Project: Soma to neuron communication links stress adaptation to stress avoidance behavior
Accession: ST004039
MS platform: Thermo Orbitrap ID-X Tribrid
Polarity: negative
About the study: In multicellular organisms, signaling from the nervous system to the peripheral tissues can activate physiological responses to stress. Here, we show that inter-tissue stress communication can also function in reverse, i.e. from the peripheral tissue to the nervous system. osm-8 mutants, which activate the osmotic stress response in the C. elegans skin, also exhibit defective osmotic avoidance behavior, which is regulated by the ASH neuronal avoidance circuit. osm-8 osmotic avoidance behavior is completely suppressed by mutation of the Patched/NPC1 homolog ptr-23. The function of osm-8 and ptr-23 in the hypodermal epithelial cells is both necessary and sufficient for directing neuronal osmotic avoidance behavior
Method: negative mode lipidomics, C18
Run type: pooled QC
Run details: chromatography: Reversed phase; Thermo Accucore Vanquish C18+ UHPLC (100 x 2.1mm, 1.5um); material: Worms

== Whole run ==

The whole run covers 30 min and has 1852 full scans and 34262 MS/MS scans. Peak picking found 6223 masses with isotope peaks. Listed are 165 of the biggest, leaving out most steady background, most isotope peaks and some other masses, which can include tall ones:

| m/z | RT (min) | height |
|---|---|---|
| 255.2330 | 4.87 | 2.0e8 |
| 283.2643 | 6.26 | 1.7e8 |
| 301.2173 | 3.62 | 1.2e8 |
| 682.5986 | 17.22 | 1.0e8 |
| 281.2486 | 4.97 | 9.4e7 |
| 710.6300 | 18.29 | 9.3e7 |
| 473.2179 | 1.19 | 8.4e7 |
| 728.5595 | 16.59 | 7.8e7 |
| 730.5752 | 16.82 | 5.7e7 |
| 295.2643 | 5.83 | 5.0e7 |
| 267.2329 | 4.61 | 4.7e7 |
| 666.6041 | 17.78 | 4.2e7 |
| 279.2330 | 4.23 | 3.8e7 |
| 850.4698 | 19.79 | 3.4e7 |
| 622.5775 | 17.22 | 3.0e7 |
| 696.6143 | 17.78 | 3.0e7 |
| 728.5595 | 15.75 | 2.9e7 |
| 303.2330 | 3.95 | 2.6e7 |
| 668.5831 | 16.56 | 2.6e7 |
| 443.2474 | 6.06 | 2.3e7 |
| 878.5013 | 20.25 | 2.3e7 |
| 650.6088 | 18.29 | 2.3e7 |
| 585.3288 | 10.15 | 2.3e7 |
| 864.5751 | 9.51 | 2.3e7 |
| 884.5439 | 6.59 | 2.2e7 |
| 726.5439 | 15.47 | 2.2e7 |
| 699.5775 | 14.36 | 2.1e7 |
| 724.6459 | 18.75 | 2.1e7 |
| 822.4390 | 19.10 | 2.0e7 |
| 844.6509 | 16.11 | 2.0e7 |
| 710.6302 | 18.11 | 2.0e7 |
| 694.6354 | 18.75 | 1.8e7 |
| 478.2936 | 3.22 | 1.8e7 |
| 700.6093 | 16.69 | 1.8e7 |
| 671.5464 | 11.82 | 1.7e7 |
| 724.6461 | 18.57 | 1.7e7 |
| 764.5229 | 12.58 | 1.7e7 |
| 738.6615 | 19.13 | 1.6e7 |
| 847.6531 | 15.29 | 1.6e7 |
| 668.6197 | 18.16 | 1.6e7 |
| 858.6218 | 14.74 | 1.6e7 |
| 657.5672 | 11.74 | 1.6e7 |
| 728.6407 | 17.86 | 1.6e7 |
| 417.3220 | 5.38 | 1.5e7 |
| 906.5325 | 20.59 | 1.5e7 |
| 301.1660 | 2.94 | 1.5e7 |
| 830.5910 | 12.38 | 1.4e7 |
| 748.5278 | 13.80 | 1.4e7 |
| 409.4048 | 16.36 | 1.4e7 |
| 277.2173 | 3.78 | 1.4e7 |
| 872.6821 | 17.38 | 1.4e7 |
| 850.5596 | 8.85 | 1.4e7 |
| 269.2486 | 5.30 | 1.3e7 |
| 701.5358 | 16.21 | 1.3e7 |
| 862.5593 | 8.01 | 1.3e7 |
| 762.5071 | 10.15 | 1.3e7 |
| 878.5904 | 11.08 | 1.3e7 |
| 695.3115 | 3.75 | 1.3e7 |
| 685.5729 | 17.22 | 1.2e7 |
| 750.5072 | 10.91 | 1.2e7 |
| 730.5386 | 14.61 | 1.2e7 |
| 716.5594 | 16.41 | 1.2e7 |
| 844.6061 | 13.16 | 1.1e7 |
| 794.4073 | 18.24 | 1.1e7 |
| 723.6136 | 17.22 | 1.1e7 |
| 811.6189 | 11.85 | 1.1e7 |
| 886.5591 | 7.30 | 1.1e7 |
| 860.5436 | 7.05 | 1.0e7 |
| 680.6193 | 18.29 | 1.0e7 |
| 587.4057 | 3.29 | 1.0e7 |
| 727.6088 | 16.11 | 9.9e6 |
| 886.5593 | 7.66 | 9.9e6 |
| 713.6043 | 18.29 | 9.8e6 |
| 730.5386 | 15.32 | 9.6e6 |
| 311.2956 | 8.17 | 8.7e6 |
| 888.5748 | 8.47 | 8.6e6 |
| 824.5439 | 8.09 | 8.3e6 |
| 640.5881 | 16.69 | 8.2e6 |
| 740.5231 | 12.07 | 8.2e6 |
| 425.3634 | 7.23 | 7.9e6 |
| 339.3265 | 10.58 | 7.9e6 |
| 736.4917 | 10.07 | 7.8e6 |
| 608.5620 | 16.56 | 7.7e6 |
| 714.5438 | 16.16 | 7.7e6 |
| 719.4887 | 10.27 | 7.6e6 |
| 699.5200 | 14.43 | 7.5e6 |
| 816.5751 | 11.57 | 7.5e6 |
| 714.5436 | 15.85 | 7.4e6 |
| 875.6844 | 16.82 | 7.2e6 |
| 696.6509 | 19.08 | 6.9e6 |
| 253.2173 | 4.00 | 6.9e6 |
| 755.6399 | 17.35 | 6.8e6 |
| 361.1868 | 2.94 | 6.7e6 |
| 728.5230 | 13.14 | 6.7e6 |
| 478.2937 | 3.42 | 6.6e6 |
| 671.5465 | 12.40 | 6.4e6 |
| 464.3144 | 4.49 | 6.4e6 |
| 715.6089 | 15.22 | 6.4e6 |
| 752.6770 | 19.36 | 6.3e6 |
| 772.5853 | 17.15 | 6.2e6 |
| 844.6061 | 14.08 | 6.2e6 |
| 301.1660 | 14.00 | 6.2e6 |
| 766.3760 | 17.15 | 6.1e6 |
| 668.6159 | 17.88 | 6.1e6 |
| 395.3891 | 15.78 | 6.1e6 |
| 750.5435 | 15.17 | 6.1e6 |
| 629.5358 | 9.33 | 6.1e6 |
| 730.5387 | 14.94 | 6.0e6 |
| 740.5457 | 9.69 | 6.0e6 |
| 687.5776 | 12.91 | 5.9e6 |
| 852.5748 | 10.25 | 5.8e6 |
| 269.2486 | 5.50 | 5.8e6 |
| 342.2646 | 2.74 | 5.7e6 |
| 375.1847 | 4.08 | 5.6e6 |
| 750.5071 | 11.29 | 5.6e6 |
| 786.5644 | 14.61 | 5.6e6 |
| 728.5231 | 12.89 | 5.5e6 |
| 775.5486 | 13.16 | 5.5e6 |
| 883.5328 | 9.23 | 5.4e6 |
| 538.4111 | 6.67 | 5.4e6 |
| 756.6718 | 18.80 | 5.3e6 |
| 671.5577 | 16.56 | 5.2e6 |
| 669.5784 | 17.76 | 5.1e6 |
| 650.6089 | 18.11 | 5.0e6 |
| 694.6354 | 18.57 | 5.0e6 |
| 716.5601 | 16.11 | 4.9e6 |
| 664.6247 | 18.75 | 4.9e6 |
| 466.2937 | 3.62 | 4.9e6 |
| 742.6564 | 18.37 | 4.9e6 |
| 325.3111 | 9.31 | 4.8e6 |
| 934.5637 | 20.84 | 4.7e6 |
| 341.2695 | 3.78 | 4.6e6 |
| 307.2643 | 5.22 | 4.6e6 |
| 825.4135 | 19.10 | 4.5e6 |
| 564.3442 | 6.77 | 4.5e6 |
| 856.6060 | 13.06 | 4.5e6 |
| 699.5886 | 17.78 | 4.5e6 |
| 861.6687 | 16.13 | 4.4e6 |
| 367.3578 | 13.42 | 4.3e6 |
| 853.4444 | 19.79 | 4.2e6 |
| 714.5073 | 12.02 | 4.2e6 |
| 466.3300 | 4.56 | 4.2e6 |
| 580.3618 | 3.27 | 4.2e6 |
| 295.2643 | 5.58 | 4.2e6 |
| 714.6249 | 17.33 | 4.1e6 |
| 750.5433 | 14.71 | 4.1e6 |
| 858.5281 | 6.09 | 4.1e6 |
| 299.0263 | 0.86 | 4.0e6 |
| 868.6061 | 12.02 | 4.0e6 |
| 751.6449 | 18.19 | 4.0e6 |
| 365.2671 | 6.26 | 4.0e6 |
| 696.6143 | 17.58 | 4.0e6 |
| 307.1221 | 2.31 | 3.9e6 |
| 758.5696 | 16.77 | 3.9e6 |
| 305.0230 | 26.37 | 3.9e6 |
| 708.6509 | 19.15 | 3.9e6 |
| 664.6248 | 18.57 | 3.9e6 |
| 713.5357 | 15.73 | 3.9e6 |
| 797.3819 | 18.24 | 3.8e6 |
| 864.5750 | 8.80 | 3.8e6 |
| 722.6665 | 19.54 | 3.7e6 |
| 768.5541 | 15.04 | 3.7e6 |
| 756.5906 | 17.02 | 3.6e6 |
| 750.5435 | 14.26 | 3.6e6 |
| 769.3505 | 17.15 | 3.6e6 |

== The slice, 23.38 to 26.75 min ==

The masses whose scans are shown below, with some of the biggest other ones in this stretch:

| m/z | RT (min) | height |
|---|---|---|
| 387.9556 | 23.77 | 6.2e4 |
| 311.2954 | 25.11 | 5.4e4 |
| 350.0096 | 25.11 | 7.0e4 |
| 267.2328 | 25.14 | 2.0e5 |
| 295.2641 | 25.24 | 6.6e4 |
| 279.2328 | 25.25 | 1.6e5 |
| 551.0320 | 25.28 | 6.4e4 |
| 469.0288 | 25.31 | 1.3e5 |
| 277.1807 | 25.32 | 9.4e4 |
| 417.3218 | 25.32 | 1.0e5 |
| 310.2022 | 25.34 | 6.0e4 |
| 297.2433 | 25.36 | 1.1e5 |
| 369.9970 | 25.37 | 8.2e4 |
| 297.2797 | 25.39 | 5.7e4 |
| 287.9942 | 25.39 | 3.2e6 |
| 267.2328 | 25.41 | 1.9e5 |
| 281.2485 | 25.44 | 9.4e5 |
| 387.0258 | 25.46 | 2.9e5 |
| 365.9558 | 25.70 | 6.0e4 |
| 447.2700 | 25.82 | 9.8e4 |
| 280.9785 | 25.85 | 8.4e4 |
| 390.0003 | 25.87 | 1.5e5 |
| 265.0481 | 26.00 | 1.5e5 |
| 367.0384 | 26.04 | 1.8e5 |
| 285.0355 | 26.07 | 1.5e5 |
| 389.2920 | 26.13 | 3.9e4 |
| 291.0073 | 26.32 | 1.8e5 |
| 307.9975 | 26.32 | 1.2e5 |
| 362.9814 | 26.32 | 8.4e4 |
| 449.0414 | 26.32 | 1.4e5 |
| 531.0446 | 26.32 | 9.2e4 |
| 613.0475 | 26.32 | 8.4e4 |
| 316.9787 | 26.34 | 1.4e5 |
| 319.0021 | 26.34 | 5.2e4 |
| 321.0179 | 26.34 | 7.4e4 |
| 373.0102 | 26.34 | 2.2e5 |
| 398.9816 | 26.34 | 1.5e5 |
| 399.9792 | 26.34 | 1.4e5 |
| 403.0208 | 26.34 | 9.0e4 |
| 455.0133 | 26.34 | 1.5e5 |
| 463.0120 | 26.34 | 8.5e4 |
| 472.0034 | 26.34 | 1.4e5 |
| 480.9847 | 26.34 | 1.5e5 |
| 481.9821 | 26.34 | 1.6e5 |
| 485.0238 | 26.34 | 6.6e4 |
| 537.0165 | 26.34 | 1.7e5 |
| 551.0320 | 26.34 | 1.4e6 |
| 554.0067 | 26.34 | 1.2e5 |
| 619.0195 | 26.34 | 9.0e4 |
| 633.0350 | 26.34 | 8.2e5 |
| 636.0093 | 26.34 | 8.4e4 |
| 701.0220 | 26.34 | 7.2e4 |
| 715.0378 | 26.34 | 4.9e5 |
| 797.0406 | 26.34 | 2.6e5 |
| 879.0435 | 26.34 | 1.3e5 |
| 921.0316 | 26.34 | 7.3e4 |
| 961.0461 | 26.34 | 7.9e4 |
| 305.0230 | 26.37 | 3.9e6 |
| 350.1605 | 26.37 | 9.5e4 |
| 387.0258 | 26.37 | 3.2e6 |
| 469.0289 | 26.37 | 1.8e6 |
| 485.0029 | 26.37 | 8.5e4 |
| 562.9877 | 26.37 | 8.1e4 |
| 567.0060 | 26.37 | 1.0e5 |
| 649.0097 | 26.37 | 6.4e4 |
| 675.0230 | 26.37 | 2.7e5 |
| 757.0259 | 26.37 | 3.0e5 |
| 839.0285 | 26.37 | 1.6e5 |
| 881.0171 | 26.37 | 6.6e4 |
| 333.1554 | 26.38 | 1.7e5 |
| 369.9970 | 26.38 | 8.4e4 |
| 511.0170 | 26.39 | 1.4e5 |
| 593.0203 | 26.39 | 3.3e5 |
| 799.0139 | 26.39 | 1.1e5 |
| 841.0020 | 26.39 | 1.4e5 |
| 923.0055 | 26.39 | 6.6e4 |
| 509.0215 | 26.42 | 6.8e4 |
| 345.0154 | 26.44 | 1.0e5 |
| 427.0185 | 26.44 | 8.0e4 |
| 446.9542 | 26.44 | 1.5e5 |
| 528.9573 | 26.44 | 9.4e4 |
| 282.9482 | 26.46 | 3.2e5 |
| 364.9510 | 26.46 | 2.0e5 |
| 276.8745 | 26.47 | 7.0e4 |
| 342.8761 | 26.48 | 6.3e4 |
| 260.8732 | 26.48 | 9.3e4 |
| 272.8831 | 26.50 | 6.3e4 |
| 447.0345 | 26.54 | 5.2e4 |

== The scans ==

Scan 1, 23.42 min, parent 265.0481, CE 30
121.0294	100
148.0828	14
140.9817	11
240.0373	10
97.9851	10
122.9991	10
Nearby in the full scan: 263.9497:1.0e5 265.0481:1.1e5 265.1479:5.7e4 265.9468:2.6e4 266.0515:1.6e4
Formula candidates: C9H14O7P-, score 0.34. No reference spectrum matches.

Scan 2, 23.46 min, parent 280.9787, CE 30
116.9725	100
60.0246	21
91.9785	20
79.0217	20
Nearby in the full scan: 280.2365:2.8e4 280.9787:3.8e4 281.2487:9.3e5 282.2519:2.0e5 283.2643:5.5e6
Reads as inorganic or metal-containing ion. Estimated probability 0.65. The spectrum may be mixed.

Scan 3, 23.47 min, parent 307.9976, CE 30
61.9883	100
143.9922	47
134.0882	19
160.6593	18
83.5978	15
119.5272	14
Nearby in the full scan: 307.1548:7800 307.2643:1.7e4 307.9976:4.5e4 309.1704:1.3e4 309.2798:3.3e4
Reads as salt cluster ion (C6H9NO9Na3-). This scan alone may not settle the call. Estimated probability 0.93.

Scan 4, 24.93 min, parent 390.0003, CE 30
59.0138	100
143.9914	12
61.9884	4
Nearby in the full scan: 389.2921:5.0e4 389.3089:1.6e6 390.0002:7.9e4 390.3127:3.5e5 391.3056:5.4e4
Reads as salt cluster ion (C8H12NO11Na4-). Estimated probability 0.97. The spectrum may be mixed.

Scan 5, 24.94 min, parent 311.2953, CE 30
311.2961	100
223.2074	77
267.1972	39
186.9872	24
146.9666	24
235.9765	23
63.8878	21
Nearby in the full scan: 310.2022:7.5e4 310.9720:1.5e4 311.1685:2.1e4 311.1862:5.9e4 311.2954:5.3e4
Ion formula C20H39O2-; adduct and structure open. The spectrum may be mixed.

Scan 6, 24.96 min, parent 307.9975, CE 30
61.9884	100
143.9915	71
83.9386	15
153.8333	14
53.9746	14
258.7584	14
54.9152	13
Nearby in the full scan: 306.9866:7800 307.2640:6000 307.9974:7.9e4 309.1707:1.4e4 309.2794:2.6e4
Reads as salt cluster ion (C6H9NO9Na3-). This scan alone may not settle the call. Estimated probability 0.94.

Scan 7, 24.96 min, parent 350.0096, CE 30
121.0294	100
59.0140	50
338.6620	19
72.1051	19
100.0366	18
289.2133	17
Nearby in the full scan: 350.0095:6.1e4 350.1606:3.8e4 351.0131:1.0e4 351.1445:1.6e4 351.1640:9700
Formula candidates: C16H7F3NO3S-, score 0.24. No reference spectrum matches.

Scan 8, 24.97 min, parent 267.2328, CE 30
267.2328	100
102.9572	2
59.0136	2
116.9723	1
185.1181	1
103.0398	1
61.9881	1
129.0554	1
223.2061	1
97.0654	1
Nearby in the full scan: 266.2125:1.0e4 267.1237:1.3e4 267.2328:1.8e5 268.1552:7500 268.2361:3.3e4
Tentative composition C17H31O2-.

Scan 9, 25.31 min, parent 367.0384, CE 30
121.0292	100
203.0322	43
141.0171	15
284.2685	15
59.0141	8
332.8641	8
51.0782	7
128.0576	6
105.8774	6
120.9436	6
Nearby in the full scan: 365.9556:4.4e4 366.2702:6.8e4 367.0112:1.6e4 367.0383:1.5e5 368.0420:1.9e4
Formula: undetermined. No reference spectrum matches.

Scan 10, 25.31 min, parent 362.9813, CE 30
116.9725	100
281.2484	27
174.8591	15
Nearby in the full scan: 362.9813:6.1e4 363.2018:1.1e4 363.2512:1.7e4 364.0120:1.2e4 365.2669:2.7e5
Reads as salt cluster ion (C8H12O8ClNa4-). This scan alone may not settle the call. Estimated probability 0.90.

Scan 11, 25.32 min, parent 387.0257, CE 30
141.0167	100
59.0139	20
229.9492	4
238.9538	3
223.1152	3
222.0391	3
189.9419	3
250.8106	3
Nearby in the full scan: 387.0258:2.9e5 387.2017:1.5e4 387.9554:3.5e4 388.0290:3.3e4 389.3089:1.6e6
Reads as salt cluster ion (C10H15O10Na4-). Estimated probability 0.85.

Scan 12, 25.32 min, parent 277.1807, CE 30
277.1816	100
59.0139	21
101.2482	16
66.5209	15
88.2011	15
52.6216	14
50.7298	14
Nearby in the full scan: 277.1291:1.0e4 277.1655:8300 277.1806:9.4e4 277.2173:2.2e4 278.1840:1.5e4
Tentative composition C17H25O3-. This scan alone may not settle the call.

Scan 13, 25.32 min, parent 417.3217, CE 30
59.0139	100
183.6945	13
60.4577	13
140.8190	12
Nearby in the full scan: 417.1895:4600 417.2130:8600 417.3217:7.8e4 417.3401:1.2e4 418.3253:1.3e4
Ion formula C23H45O6-; adduct and structure open. This scan alone may not settle the call. Estimated probability 0.95.
Peak assignments: 59.0139 C2H3O2-

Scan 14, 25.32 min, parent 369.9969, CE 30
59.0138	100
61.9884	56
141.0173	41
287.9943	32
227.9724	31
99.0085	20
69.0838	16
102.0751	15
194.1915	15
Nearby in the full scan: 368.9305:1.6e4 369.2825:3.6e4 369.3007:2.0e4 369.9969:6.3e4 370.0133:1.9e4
Reads as magnesium adduct ion (MgC16H9NO6Cl-). Estimated probability 0.51. The spectrum may be mixed.

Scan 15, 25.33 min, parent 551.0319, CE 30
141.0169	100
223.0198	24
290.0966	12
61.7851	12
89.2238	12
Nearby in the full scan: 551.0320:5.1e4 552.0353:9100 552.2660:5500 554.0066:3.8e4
Reads as salt cluster ion (C14H21O14Na6-). This scan alone may not settle the call. Estimated probability 0.74.

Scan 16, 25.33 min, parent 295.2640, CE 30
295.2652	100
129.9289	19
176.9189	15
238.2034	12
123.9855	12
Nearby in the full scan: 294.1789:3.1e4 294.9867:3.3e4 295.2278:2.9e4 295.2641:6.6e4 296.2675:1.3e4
Tentative composition C19H35O2-. The spectrum may be mixed.

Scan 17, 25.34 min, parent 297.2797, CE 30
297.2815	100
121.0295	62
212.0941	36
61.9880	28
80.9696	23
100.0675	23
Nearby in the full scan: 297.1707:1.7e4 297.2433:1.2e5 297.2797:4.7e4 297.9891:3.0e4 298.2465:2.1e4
Tentative composition C19H37O2-. The spectrum may be mixed.

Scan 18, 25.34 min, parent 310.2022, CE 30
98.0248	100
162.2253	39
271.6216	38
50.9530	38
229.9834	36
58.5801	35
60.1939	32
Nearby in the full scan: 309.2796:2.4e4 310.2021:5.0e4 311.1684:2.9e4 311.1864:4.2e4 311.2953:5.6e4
Tentative composition C17H28NO4-. Some main peaks are unassigned, so the spectrum may be mixed.

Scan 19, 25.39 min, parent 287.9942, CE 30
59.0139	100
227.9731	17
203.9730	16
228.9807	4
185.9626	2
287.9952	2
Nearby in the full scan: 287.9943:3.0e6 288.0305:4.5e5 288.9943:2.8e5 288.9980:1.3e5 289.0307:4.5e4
Losses from the precursor: C2H4O2 to 227.9731. Formula candidates: C8H8N3O5P2-, score 0.68. Top candidate: [M-H]- of C8H9N3O5P2. Assuming C8H8N3O5P2-: assigned product ions: 227.9731 C6H4N3O3P2-, 203.9730 C4H4N3O3P2-, 59.0139 C2H3O2-. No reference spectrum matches.

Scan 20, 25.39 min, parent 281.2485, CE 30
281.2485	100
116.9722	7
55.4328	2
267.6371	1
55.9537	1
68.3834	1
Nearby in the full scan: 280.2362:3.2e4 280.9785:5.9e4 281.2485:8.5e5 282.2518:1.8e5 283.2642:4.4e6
Tentative composition C18H33O2-. This scan alone may not settle the call.

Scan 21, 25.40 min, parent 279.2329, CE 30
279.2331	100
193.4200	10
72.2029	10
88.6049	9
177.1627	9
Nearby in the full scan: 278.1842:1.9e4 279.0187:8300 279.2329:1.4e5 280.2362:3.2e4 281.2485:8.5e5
Ion formula C18H31O2-; adduct and structure open. This scan alone may not settle the call.

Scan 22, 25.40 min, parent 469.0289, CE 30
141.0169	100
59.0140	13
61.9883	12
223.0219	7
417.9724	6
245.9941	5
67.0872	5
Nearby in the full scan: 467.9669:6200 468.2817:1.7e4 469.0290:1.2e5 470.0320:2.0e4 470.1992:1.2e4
Reads as salt cluster ion (C12H18O12Na5-). Estimated probability 0.92.

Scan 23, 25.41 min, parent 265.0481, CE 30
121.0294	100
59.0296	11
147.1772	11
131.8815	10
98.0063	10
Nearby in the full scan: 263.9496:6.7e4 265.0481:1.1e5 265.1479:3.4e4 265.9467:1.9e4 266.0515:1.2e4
Formula candidates: C9H14O7P-, score 0.51. Top candidate: [M-H]- of C9H15O7P. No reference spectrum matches.

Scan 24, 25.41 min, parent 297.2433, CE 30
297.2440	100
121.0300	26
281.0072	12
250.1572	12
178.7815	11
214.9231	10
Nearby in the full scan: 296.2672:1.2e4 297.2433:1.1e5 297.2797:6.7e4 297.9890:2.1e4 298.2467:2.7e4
Ion formula C18H33O3-; adduct and structure open. This scan alone may not settle the call. The spectrum may be mixed.

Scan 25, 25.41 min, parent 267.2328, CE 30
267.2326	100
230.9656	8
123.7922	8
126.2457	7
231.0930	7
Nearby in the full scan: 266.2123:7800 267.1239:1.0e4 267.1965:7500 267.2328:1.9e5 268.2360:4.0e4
Tentative composition C17H31O2-. This scan alone may not settle the call.

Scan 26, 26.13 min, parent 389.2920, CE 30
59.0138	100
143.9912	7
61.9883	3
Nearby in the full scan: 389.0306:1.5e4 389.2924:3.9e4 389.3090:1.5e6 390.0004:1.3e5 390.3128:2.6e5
Ion formula C21H41O6-; adduct and structure open. This scan alone may not settle the call. Estimated probability 0.95. The spectrum may be mixed.
Peak assignments: 59.0138 C2H3O2-

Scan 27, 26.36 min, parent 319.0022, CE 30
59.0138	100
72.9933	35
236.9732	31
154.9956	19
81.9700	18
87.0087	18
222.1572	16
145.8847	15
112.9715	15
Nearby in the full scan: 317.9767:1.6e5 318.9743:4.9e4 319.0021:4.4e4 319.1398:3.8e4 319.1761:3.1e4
Formula: undetermined. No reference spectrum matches. The spectrum may be mixed.

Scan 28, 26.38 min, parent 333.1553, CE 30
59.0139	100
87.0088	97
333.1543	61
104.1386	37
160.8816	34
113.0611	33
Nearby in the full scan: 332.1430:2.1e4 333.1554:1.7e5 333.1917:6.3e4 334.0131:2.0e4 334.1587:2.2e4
Tentative composition C15H25O8-. Estimated probability 0.89.
Peak assignments: 59.0139 C2H3O2- | 87.0088 C3H3O3- | 113.0611 C6H9O2- | 333.1543 C15H25O8- (precursor)

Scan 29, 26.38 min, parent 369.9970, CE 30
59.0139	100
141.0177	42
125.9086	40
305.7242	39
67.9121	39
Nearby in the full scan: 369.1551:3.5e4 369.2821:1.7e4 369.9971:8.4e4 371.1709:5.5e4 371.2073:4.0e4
[M-H]- of C13H7F6NO3S; a weak lead is Batabulin, COc1ccc(NS(=O)(=O)c2c(F)c(F)c(F)c(F)c2F)cc1F or something close to it. Estimated probability 0.64.
Peak assignments: 59.0139 C2H3O2-
Possible structures for C13H7F6NO3S [M-H]- (probability): 0.32 Batabulin, COc1ccc(NS(=O)(=O)c2c(F)c(F)c(F)c(F)c2F)cc1F | 0.68 something else

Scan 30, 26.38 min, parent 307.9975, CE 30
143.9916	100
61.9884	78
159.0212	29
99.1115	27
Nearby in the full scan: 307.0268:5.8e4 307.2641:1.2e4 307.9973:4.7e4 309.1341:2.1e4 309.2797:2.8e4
Reads as salt cluster ion (C6H9NO9Na3-). Estimated probability 0.95.

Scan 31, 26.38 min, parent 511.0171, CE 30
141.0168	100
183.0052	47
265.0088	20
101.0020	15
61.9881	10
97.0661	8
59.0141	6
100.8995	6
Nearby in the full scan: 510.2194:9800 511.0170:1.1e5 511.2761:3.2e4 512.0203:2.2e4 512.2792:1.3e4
Formula: undetermined. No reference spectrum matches.

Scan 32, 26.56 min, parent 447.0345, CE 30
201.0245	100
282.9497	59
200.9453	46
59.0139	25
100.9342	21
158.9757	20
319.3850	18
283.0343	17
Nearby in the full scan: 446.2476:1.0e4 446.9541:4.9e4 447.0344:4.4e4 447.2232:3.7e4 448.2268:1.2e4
Reads as inorganic or metal-containing ion. Estimated probability 0.80. The spectrum may be mixed.

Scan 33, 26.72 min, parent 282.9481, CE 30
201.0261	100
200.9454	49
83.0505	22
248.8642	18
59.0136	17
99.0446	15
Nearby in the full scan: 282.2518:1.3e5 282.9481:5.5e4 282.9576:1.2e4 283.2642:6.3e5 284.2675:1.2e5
Formula: undetermined. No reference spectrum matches. The spectrum may be mixed.

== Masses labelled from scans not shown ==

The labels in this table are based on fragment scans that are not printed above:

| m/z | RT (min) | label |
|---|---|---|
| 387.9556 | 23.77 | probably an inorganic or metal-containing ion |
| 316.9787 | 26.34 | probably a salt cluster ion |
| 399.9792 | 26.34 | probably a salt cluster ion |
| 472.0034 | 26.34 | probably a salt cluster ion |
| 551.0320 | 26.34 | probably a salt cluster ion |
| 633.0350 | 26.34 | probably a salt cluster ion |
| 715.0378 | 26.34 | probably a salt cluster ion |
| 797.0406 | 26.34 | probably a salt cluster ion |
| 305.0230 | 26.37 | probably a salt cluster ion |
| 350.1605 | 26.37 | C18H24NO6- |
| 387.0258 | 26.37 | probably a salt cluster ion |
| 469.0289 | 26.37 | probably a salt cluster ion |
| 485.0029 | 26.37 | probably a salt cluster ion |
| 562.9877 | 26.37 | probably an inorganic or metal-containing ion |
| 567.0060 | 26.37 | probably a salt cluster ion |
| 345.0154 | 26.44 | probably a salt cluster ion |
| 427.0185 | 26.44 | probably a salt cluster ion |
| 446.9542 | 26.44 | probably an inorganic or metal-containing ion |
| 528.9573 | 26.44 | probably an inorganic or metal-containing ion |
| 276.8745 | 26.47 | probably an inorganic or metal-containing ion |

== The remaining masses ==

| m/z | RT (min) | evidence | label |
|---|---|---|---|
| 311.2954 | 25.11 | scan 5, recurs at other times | probably C20H39O2- (the spectrum may be mixed) (perhaps background, or a peak's tail) |
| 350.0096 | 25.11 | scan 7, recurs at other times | unknown (perhaps background, or a peak's tail) |
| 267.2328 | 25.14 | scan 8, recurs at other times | tentatively C17H31O2- (perhaps background, or a peak's tail) |
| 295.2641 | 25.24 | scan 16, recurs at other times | tentatively C19H35O2- (the spectrum may be mixed) (perhaps background, or a peak's tail) |
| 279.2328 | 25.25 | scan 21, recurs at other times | probably C18H31O2- (perhaps background, or a peak's tail) |
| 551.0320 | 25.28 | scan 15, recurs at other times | probably a salt cluster ion (perhaps background, or a peak's tail) |
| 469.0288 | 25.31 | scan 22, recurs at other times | probably a salt cluster ion (perhaps background, or a peak's tail) |
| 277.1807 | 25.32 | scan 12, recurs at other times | tentatively C17H25O3- (perhaps background, or a peak's tail) |
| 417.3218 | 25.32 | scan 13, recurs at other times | probably C23H45O6- (perhaps background, or a peak's tail) |
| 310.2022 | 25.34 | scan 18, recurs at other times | tentatively C17H28NO4- (the spectrum may be mixed) (perhaps background, or a peak's tail) |
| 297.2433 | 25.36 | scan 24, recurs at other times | probably C18H33O3- (the spectrum may be mixed) (perhaps background, or a peak's tail) |
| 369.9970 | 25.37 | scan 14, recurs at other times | probably a magnesium adduct ion (perhaps background, or a peak's tail) |
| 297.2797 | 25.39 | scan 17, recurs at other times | tentatively C19H37O2- (the spectrum may be mixed) (perhaps background, or a peak's tail) |
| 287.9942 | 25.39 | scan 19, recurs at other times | unknown (perhaps background, or a peak's tail) |
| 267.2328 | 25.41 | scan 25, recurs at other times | tentatively C17H31O2- (perhaps background, or a peak's tail) |
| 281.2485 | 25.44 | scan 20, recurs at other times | tentatively C18H33O2- (perhaps background, or a peak's tail) |
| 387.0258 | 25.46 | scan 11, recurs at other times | probably a salt cluster ion (perhaps background, or a peak's tail) |
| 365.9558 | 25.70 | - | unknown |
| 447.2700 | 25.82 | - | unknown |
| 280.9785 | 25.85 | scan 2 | probably an inorganic or metal-containing ion |
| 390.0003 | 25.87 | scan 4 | probably a salt cluster ion |
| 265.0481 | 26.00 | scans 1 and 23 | unknown |
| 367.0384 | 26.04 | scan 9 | unknown |
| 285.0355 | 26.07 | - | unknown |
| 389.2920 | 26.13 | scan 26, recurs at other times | probably C21H41O6- (the spectrum may be mixed) (perhaps background, or a peak's tail) |
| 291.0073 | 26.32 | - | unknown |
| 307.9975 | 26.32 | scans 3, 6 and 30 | probably a salt cluster ion |
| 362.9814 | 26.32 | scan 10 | probably a salt cluster ion |
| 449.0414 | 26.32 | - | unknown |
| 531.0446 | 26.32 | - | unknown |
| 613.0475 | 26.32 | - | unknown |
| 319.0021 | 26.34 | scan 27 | unknown |
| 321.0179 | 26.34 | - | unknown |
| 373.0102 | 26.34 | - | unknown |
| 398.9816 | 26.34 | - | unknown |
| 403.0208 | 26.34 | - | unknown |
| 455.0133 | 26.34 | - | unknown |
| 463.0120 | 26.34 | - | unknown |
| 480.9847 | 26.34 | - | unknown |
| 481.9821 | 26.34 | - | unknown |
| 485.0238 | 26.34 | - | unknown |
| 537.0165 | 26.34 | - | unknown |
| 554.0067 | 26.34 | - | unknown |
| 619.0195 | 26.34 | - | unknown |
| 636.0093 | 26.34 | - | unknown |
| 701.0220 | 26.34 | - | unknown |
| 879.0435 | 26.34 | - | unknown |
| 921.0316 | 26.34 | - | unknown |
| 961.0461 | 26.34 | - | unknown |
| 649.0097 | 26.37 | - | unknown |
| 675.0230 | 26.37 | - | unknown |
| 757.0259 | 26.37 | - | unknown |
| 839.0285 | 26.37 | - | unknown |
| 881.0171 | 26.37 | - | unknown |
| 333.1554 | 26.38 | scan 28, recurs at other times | tentatively C15H25O8- (perhaps background, or a peak's tail) |
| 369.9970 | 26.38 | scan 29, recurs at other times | tentatively Batabulin or an isomer, C13H7F6NO3S [M-H]- (perhaps background, or a peak's tail) |
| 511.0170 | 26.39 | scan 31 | unknown |
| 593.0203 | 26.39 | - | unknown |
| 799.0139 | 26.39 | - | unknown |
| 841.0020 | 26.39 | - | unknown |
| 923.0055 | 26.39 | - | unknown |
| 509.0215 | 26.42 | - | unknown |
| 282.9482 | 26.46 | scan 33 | unknown |
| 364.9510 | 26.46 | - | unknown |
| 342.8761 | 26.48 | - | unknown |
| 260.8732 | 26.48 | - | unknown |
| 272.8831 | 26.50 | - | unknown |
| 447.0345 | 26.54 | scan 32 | probably an inorganic or metal-containing ion |